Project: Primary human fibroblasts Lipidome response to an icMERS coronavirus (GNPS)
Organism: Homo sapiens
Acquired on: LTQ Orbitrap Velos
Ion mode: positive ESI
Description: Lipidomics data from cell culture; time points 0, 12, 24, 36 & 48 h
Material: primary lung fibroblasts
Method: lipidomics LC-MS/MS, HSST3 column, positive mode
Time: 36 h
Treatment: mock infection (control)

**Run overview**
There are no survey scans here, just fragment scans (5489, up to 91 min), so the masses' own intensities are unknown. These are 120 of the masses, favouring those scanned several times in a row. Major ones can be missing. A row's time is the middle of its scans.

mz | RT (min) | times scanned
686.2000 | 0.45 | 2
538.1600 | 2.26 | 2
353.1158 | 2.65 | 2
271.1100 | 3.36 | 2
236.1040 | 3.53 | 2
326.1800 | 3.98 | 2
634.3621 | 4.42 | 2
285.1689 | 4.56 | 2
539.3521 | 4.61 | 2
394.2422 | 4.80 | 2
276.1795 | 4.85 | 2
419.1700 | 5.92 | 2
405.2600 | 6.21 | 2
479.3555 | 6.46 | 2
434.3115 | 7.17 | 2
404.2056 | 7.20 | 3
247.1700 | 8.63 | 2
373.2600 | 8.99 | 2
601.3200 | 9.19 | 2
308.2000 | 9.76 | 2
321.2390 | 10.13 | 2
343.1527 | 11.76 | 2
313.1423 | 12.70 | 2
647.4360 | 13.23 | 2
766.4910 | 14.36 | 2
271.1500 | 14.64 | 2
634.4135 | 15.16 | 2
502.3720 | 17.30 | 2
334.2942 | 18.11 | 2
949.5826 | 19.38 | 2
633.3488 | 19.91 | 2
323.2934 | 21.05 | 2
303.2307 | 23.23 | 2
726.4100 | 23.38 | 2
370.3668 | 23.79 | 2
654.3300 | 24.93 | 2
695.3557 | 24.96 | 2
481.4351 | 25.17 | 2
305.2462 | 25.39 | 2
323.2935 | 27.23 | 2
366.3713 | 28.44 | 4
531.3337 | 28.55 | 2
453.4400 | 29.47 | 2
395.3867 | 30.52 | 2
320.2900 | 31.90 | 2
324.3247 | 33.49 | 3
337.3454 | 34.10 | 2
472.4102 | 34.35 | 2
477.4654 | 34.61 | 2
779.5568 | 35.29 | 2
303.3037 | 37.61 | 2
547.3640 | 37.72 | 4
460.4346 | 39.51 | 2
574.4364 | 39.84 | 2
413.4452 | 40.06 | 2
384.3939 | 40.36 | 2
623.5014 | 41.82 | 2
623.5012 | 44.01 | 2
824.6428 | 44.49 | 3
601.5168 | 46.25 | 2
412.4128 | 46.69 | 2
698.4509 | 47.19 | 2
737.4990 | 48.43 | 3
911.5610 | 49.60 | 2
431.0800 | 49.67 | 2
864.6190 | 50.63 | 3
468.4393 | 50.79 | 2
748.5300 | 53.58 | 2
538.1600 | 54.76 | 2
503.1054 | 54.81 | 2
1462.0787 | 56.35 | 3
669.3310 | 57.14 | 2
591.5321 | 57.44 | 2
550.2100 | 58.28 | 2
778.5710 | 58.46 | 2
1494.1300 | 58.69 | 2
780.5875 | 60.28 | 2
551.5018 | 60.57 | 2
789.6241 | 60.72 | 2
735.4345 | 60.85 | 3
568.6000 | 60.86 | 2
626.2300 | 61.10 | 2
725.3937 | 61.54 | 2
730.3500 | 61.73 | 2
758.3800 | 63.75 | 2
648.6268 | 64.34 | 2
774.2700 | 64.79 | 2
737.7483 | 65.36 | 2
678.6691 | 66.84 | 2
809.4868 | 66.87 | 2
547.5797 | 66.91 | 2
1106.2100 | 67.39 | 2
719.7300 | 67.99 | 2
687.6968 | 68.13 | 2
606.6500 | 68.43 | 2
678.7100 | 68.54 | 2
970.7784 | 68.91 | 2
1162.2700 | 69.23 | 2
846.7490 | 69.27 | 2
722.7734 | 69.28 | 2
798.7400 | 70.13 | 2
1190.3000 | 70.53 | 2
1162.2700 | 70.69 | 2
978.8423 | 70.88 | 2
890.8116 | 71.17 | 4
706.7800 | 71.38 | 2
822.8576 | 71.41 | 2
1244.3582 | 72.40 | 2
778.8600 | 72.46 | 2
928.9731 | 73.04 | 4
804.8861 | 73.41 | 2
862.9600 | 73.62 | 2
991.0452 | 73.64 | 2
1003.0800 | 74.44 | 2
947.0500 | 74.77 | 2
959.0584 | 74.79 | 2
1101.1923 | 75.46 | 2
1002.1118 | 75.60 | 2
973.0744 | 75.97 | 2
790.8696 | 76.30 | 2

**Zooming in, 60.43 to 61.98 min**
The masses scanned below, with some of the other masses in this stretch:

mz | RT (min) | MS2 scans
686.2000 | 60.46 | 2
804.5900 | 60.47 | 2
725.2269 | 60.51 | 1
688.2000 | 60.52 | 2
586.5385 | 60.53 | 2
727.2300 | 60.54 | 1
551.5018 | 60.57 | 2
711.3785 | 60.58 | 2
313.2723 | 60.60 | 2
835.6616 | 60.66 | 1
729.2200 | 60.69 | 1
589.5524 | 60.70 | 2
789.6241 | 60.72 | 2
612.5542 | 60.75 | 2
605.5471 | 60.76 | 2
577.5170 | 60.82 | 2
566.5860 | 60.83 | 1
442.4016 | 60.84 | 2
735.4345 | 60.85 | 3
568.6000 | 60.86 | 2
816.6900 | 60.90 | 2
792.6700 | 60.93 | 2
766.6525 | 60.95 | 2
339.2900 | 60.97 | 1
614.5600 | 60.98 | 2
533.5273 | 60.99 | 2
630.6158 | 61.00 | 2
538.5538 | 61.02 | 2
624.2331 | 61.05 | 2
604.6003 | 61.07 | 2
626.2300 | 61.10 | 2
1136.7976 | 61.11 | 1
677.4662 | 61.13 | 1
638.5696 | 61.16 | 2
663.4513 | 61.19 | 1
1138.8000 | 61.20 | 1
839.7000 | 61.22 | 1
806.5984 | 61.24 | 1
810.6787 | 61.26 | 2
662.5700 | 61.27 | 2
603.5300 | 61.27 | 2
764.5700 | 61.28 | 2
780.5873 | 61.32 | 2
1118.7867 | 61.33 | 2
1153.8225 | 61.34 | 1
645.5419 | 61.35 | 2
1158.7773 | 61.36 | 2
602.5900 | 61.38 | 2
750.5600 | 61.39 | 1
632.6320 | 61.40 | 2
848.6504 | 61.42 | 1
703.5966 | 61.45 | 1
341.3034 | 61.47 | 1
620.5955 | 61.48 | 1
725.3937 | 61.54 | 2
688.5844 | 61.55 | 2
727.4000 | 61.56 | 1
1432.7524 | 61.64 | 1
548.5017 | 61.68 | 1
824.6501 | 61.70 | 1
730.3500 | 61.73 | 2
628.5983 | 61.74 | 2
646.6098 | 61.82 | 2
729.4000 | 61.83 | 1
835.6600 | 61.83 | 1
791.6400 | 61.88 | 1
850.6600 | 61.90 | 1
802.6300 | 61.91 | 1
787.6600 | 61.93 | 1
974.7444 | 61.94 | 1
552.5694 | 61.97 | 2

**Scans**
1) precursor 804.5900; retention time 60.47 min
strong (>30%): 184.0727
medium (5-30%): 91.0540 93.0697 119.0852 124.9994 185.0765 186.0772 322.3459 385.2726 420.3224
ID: Ion formula C47H83NO7P+; adduct and structure open. Likely class: Glycerophospholipids.
Peaks:
- 91.0540 C7H7+
- 93.0697 C7H9+
- 119.0852 C9H11+
- 124.9994 C2H6O4P+
- 184.0727 C5H15NO4P+
- 322.3459 C22H44N+

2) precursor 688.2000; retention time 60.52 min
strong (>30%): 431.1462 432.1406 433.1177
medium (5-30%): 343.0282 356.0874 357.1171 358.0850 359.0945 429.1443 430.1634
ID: Formula candidates: C36H34NO13+ 0.14.

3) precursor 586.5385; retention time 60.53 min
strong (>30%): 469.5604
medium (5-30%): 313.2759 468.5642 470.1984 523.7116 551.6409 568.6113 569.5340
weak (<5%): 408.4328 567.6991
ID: Best ion formula, uncertain: C35H72NO5+.

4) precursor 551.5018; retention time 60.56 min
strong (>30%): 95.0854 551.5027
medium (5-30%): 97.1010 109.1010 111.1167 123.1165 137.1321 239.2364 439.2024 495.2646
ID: Ion formula C35H67O4+; adduct and structure open.
Peaks:
- 95.0854 C7H11+
- 97.1010 C7H13+
- 109.1010 C8H13+
- 111.1167 C8H15+
- 123.1165 C9H15+
- 137.1321 C10H17+
- 239.2364 C16H31O+
- 551.5027 C35H67O4+ precursor

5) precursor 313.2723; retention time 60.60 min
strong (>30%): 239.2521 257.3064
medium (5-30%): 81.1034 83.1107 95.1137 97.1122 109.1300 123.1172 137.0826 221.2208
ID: Best ion formula, uncertain: C19H37O3+. Much of the strong signal is not assigned to this ion.

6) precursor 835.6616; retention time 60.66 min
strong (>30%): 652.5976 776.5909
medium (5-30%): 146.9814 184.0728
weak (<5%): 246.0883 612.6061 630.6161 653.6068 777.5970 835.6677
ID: Ion C47H93N2NaO6P+, likely [M+Na]+ of C47H93N2O6P; structure open. Likely class: Sphingolipids.
Peaks:
- 146.9814 C2H5NaO4P+
- 776.5909 C44H84NNaO6P+ (C3H9N lost)
- 835.6677 C47H93N2NaO6P+ precursor

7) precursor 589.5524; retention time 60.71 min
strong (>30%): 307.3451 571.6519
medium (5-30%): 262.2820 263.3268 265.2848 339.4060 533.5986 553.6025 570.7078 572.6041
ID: Ion formula C39H73O3+; adduct and structure open. This scan alone may not settle the call. Much of the strong signal is not assigned to this ion.

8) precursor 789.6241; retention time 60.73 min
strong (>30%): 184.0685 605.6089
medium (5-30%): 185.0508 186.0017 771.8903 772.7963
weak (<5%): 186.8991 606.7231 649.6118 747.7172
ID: Best ion formula, uncertain: C47H86N2O5P+.

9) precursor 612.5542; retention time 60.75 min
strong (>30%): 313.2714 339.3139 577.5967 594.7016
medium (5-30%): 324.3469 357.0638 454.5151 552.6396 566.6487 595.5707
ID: Best ion formula, uncertain: C37H74NO5+. Much of the strong signal is not assigned to this ion.

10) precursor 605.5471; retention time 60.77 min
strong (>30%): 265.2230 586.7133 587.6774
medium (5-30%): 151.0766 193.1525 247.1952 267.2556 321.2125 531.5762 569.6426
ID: Ion formula C39H73O4+; adduct and structure open. This scan alone may not settle the call.

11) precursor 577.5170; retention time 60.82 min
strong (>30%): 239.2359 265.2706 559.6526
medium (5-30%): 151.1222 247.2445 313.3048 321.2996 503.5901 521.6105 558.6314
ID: Ion formula C37H69O4+; adduct and structure open. This scan alone may not settle the call.

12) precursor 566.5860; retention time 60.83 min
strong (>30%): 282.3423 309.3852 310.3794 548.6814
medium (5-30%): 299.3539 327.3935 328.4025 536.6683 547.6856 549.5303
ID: Best ion formula, uncertain: C37H76NO2+. This scan alone may not settle the call.

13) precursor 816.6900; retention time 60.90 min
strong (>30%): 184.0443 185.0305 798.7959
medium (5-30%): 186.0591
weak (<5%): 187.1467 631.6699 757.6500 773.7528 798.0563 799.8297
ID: Best ion formula, uncertain: C46H95N3O6P+. This ion alone may not settle the call.
Peaks:
- 185.0305 C3H10N2O5P+

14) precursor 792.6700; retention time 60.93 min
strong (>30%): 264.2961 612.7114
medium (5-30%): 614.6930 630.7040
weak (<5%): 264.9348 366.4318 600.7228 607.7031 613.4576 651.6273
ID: Ion formula C48H90NO7+; adduct and structure open. This scan alone may not settle the call. Much of the strong signal is not assigned to this ion.

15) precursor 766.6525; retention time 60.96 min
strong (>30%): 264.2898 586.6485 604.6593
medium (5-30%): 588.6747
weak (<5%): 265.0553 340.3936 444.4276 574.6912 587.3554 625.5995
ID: Ion formula C46H88NO7+; adduct and structure open. This scan alone may not settle the call.

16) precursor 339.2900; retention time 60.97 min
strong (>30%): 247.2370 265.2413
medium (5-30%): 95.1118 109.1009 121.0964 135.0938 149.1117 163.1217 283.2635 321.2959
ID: Best ion formula, uncertain: C21H39O3+. This scan alone may not settle the call. Much of the strong signal is not assigned to this ion.

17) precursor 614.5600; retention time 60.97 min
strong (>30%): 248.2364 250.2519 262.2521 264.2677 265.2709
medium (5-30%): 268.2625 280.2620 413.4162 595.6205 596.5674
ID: Unassigned.

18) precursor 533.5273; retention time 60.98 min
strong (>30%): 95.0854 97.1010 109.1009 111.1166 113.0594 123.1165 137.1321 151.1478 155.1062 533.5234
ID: Ion C36H69O2+, likely [M+H]+ of C36H68O2; structure open.
Peaks:
- 95.0854 C7H11+
- 97.1010 C7H13+
- 109.1009 C8H13+
- 111.1166 C8H15+
- 113.0594 C6H9O2+
- 123.1165 C9H15+
- 137.1321 C10H17+
- 151.1478 C11H19+
- 155.1062 C9H15O2+
- 533.5234 C36H69O2+ precursor

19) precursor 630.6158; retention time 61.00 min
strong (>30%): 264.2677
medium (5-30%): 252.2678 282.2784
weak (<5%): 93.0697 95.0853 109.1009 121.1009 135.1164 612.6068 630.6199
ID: Level 3: Cer 18:1;O2/24:1 | C42H81NO3 | [M+H-H2O]+.
Peaks:
- 252.2678 C17H34N+
- 264.2677 C18H34N+
- 282.2784 C18H36NO+
- 630.6199 C42H80NO2+ precursor

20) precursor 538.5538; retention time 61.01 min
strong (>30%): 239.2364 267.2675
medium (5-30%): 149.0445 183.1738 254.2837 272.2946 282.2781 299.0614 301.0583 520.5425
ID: Ion C35H72NO2+, likely [M+H]+ of C35H71NO2; structure open.
Peaks:
- 183.1738 C12H23O+
- 239.2364 C16H31O+
- 254.2837 C17H36N+
- 267.2675 C18H35O+
- 272.2946 C17H38NO+
- 282.2781 C18H36NO+
- 520.5425 C35H70NO+ (H2O lost)

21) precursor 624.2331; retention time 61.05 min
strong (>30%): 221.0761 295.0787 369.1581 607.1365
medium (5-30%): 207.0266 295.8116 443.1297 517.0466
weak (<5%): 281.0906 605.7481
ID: Reads as siloxane background ion. This scan alone may not settle the call.

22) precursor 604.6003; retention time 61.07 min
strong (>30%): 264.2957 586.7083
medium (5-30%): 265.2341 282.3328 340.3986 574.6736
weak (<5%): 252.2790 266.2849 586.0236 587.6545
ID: Ion formula C40H78NO2+; adduct and structure open. This scan alone may not settle the call. Much of the strong signal is not assigned to this ion.

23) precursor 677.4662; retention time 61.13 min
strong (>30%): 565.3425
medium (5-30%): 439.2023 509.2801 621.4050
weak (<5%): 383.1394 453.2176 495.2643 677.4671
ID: Best ion formula, uncertain: C43H66O4P+.
Peaks:
- 439.2023 C26H32O4P+
- 509.2801 C31H42O4P+
- 565.3425 C35H50O4P+
- 621.4050 C39H58O4P+ (C4H8 lost)
- 677.4671 C43H66O4P+ precursor

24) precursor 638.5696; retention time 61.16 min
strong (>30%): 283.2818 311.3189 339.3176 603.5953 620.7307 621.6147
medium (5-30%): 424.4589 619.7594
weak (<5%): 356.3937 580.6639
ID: Best ion formula, uncertain: C39H76NO5+. Much of the strong signal is not assigned to this ion.

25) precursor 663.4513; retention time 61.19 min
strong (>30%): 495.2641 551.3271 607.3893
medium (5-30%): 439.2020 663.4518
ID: Likely Tris(2,4-di-tert-butylphenyl)phosphate, CC(C)(C)c1ccc(OP(=O)(Oc2ccc(C(C)(C)C)cc2C(C)(C)C)Oc2ccc(C(C)(C)C)cc2C(C)(C)C)c(C(C)(C)C)c1 or a close isomer (C42H63O4P, [M+H]+). Likely class: Organic phosphoric acids and derivatives.
Peaks:
- 439.2020 C26H32O4P+
- 495.2641 C30H40O4P+
- 551.3271 C34H48O4P+
- 607.3893 C38H56O4P+ (C4H8 lost)
- 663.4518 C42H64O4P+ precursor
Structure candidates for C42H63O4P [M+H]+, most likely first:
- Tris(2,4-di-tert-butylphenyl)phosphate, CC(C)(C)c1ccc(OP(=O)(Oc2ccc(C(C)(C)C)cc2C(C)(C)C)Oc2ccc(C(C)(C)C)cc2C(C)(C)C)c(C(C)(C)C)c1: 0.40
- tris(3,5-ditert-butylphenyl) phosphate, CC(C)(C)c1cc(OP(=O)(Oc2cc(C(C)(C)C)cc(C(C)(C)C)c2)Oc2cc(C(C)(C)C)cc(C(C)(C)C)c2)cc(C(C)(C)C)c1: 0.04
- other: 0.56

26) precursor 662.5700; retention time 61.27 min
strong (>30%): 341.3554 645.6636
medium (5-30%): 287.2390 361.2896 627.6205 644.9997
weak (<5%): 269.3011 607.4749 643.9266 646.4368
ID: Ion formula C41H76NO5+; adduct and structure open. This scan alone may not settle the call. Much of the strong signal is not assigned to this ion.

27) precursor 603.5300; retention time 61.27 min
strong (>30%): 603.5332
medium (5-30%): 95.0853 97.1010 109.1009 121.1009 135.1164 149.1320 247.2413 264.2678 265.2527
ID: Ion C39H71O4+, likely [M+H-H2O]+ of C39H72O5; structure open.
Peaks:
- 95.0853 C7H11+
- 97.1010 C7H13+
- 109.1009 C8H13+
- 121.1009 C9H13+
- 135.1164 C10H15+
- 149.1320 C11H17+
- 247.2413 C18H31+
- 265.2527 C18H33O+
- 603.5332 C39H71O4+ precursor

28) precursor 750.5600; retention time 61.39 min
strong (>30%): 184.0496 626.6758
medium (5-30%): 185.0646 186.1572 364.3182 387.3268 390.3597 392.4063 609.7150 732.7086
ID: Best ion formula, uncertain: C40H81NO9P+.
Peaks:
- 364.3182 C23H42NO2+
- 387.3268 C26H43O2+

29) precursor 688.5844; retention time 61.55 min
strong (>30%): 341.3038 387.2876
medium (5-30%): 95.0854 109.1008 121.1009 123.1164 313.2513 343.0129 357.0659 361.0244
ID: Lipid: DG 18:0_22:5 (C43H74O5, [M+NH4]+).
Peaks:
- 95.0854 C7H11+
- 109.1008 C8H13+
- 121.1009 C9H13+
- 123.1164 C9H15+
- 313.2513 C22H33O+
- 341.3038 C21H41O3+
- 387.2876 C25H39O3+

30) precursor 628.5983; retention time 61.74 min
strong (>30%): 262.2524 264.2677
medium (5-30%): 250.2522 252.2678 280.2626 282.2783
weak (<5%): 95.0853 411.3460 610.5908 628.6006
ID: Cer 42:3;O2, C42H79NO3, [M+H-H2O]+; ceramide by its class-specific fragments.
Peaks:
- 250.2522 C17H32N+
- 252.2678 C17H34N+
- 262.2524 C18H32N+
- 264.2677 C18H34N+
- 280.2626 C18H34NO+
- 282.2783 C18H36NO+
- 610.5908 C42H76NO+ (H2O lost)
- 628.6006 C42H78NO2+ precursor

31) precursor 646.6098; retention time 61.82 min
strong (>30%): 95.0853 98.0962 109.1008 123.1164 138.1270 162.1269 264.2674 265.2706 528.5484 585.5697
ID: ceramide; Cer 42:3;O2; C42H79NO3; [M+H]+.
Peaks:
- 95.0853 C7H11+
- 98.0962 C6H12N+
- 109.1008 C8H13+
- 123.1164 C9H15+
- 138.1270 C9H16N+
- 162.1269 C11H16N+
- 264.2674 C18H34N+
- 528.5484 C37H70N+

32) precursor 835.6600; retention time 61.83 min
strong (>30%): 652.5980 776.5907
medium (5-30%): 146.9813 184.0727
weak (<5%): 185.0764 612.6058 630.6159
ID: Ion C47H93N2NaO6P+, likely [M+Na]+ of C47H93N2O6P; structure open. Likely class: Sphingolipids.
Peaks:
- 146.9813 C2H5NaO4P+
- 776.5907 C44H84NNaO6P+ (C3H9N lost)

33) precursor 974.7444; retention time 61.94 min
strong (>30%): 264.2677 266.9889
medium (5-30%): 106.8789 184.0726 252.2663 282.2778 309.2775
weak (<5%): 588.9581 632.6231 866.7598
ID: Ion C54H104NO13+, likely [M+H]+ of C54H103NO13; structure open. Likely class: Sphingolipids.
Peaks:
- 252.2663 C17H34N+
- 264.2677 C18H34N+
- 282.2778 C18H36NO+
- 309.2775 C20H37O2+
Structure candidates for C54H103NO13 [M+H]+, most likely first:
- CCCCCCCCCCCCCC=CC(O)C(COC1OC(CO)C(O)C(O)C1OC1OC(CO)C(O)C(O)C1O)NC(=O)CCCCCCCCCCCCCCCCCCCCCCC: 0.13
- CCCCCCCCCCCCCC=CC(O)C(COC1OC(CO)C(O)C(OC2OC(CO)C(O)C(O)C2O)C1O)NC(=O)CCCCCCCCCCCCCCCCCCCCCCC: 0.12
- other: 0.75

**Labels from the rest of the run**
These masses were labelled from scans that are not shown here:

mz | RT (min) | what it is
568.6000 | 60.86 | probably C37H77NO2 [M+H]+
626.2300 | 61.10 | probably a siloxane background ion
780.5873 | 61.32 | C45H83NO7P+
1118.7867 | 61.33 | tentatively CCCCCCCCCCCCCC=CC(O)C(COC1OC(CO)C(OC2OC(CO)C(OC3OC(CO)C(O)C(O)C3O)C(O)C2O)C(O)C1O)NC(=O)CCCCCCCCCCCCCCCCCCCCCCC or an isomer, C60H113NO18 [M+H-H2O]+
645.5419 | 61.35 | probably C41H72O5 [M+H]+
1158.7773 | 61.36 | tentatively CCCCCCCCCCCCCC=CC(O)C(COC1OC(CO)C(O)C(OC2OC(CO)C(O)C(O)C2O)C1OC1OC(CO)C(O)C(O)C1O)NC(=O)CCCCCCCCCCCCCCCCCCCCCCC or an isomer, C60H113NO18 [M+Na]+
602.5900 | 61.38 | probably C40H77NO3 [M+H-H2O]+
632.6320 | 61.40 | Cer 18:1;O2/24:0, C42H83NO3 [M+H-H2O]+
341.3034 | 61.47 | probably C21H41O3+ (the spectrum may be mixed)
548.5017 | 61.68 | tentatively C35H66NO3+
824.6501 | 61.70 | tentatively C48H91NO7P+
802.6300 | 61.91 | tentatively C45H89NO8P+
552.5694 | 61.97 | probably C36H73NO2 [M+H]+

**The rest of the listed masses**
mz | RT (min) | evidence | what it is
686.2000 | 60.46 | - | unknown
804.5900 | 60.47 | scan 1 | C47H83NO7P+
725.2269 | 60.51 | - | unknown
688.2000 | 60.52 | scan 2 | unknown
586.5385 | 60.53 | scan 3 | tentatively C35H72NO5+
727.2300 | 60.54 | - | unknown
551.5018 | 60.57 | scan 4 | C35H67O4+
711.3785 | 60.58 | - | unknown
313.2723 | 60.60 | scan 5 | tentatively C19H37O3+ (the spectrum may be mixed)
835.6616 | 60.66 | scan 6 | probably C47H93N2O6P [M+Na]+
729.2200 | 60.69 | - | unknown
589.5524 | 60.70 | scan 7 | probably C39H73O3+ (the spectrum may be mixed)
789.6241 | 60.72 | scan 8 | tentatively C47H86N2O5P+
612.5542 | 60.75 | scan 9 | tentatively C37H74NO5+ (the spectrum may be mixed)
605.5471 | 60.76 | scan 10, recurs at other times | probably C39H73O4+ (perhaps background, or a peak's tail)
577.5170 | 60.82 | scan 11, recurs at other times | probably C37H69O4+ (perhaps background, or a peak's tail)
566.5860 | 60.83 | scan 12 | tentatively C37H76NO2+
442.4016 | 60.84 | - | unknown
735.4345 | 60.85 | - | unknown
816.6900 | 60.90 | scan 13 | tentatively C46H95N3O6P+
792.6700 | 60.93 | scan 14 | probably C48H90NO7+ (the spectrum may be mixed)
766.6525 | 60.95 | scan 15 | probably C46H88NO7+
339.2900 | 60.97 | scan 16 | tentatively C21H39O3+ (the spectrum may be mixed)
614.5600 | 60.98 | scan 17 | unknown
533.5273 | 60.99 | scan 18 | probably C36H68O2 [M+H]+
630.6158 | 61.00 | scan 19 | Cer 18:1;O2/24:1, C42H81NO3 [M+H-H2O]+
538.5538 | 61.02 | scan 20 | probably C35H71NO2 [M+H]+
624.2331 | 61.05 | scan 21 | probably a siloxane background ion
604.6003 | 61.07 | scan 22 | probably C40H78NO2+ (the spectrum may be mixed)
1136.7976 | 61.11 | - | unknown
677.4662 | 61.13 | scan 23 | tentatively C43H66O4P+
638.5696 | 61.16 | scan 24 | tentatively C39H76NO5+ (the spectrum may be mixed)
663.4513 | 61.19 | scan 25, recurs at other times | likely Tris(2,4-di-tert-butylphenyl)phosphate or an isomer, C42H63O4P [M+H]+, usually a lab contaminant (perhaps background, or a peak's tail)
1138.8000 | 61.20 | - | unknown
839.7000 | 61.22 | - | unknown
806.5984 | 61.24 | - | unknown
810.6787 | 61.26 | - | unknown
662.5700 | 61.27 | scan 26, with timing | probably [M+NH4]+ of the molecule that gives 645.5419 (C41H72O5)
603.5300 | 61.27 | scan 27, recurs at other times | probably C39H72O5 [M+H-H2O]+ (perhaps background, or a peak's tail)
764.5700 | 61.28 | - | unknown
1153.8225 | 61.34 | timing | probably [M+NH4]+ of the molecule that gives 1158.7773 (C60H113NO18)
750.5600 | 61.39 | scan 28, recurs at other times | tentatively C40H81NO9P+ (perhaps background, or a peak's tail)
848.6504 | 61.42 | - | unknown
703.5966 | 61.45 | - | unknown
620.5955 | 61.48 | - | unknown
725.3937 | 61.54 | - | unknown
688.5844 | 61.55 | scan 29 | DG 18:0_22:5, C43H74O5 [M+NH4]+
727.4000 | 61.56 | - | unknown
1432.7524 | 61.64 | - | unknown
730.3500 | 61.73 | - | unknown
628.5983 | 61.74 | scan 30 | Cer 42:3;O2, C42H79NO3 [M+H-H2O]+
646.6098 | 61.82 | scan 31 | Cer 42:3;O2, C42H79NO3 [M+H]+
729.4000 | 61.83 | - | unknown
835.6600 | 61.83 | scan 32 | probably C47H93N2O6P [M+Na]+
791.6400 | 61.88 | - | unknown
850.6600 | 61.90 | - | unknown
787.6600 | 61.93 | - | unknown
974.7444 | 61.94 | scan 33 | probably C54H103NO13 [M+H]+

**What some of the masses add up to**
- At 61.35 min, 2 masses probably come from one molecule, C41H72O5: 645.5419 [M+H]+ and 662.5700 [M+NH4]+.
- At 61.36 min, 2 masses probably come from one molecule, tentatively CCCCCCCCCCCCCC=CC(O)C(COC1OC(CO)C(O)C(OC2OC(CO)C(O)C(O)C2O)C1OC1OC(CO)C(O)C(O)C1O)NC(=O)CCCCCCCCCCCCCCCCCCCCCCC or an isomer (C60H113NO18): 1158.7773 [M+Na]+ and 1153.8225 [M+NH4]+.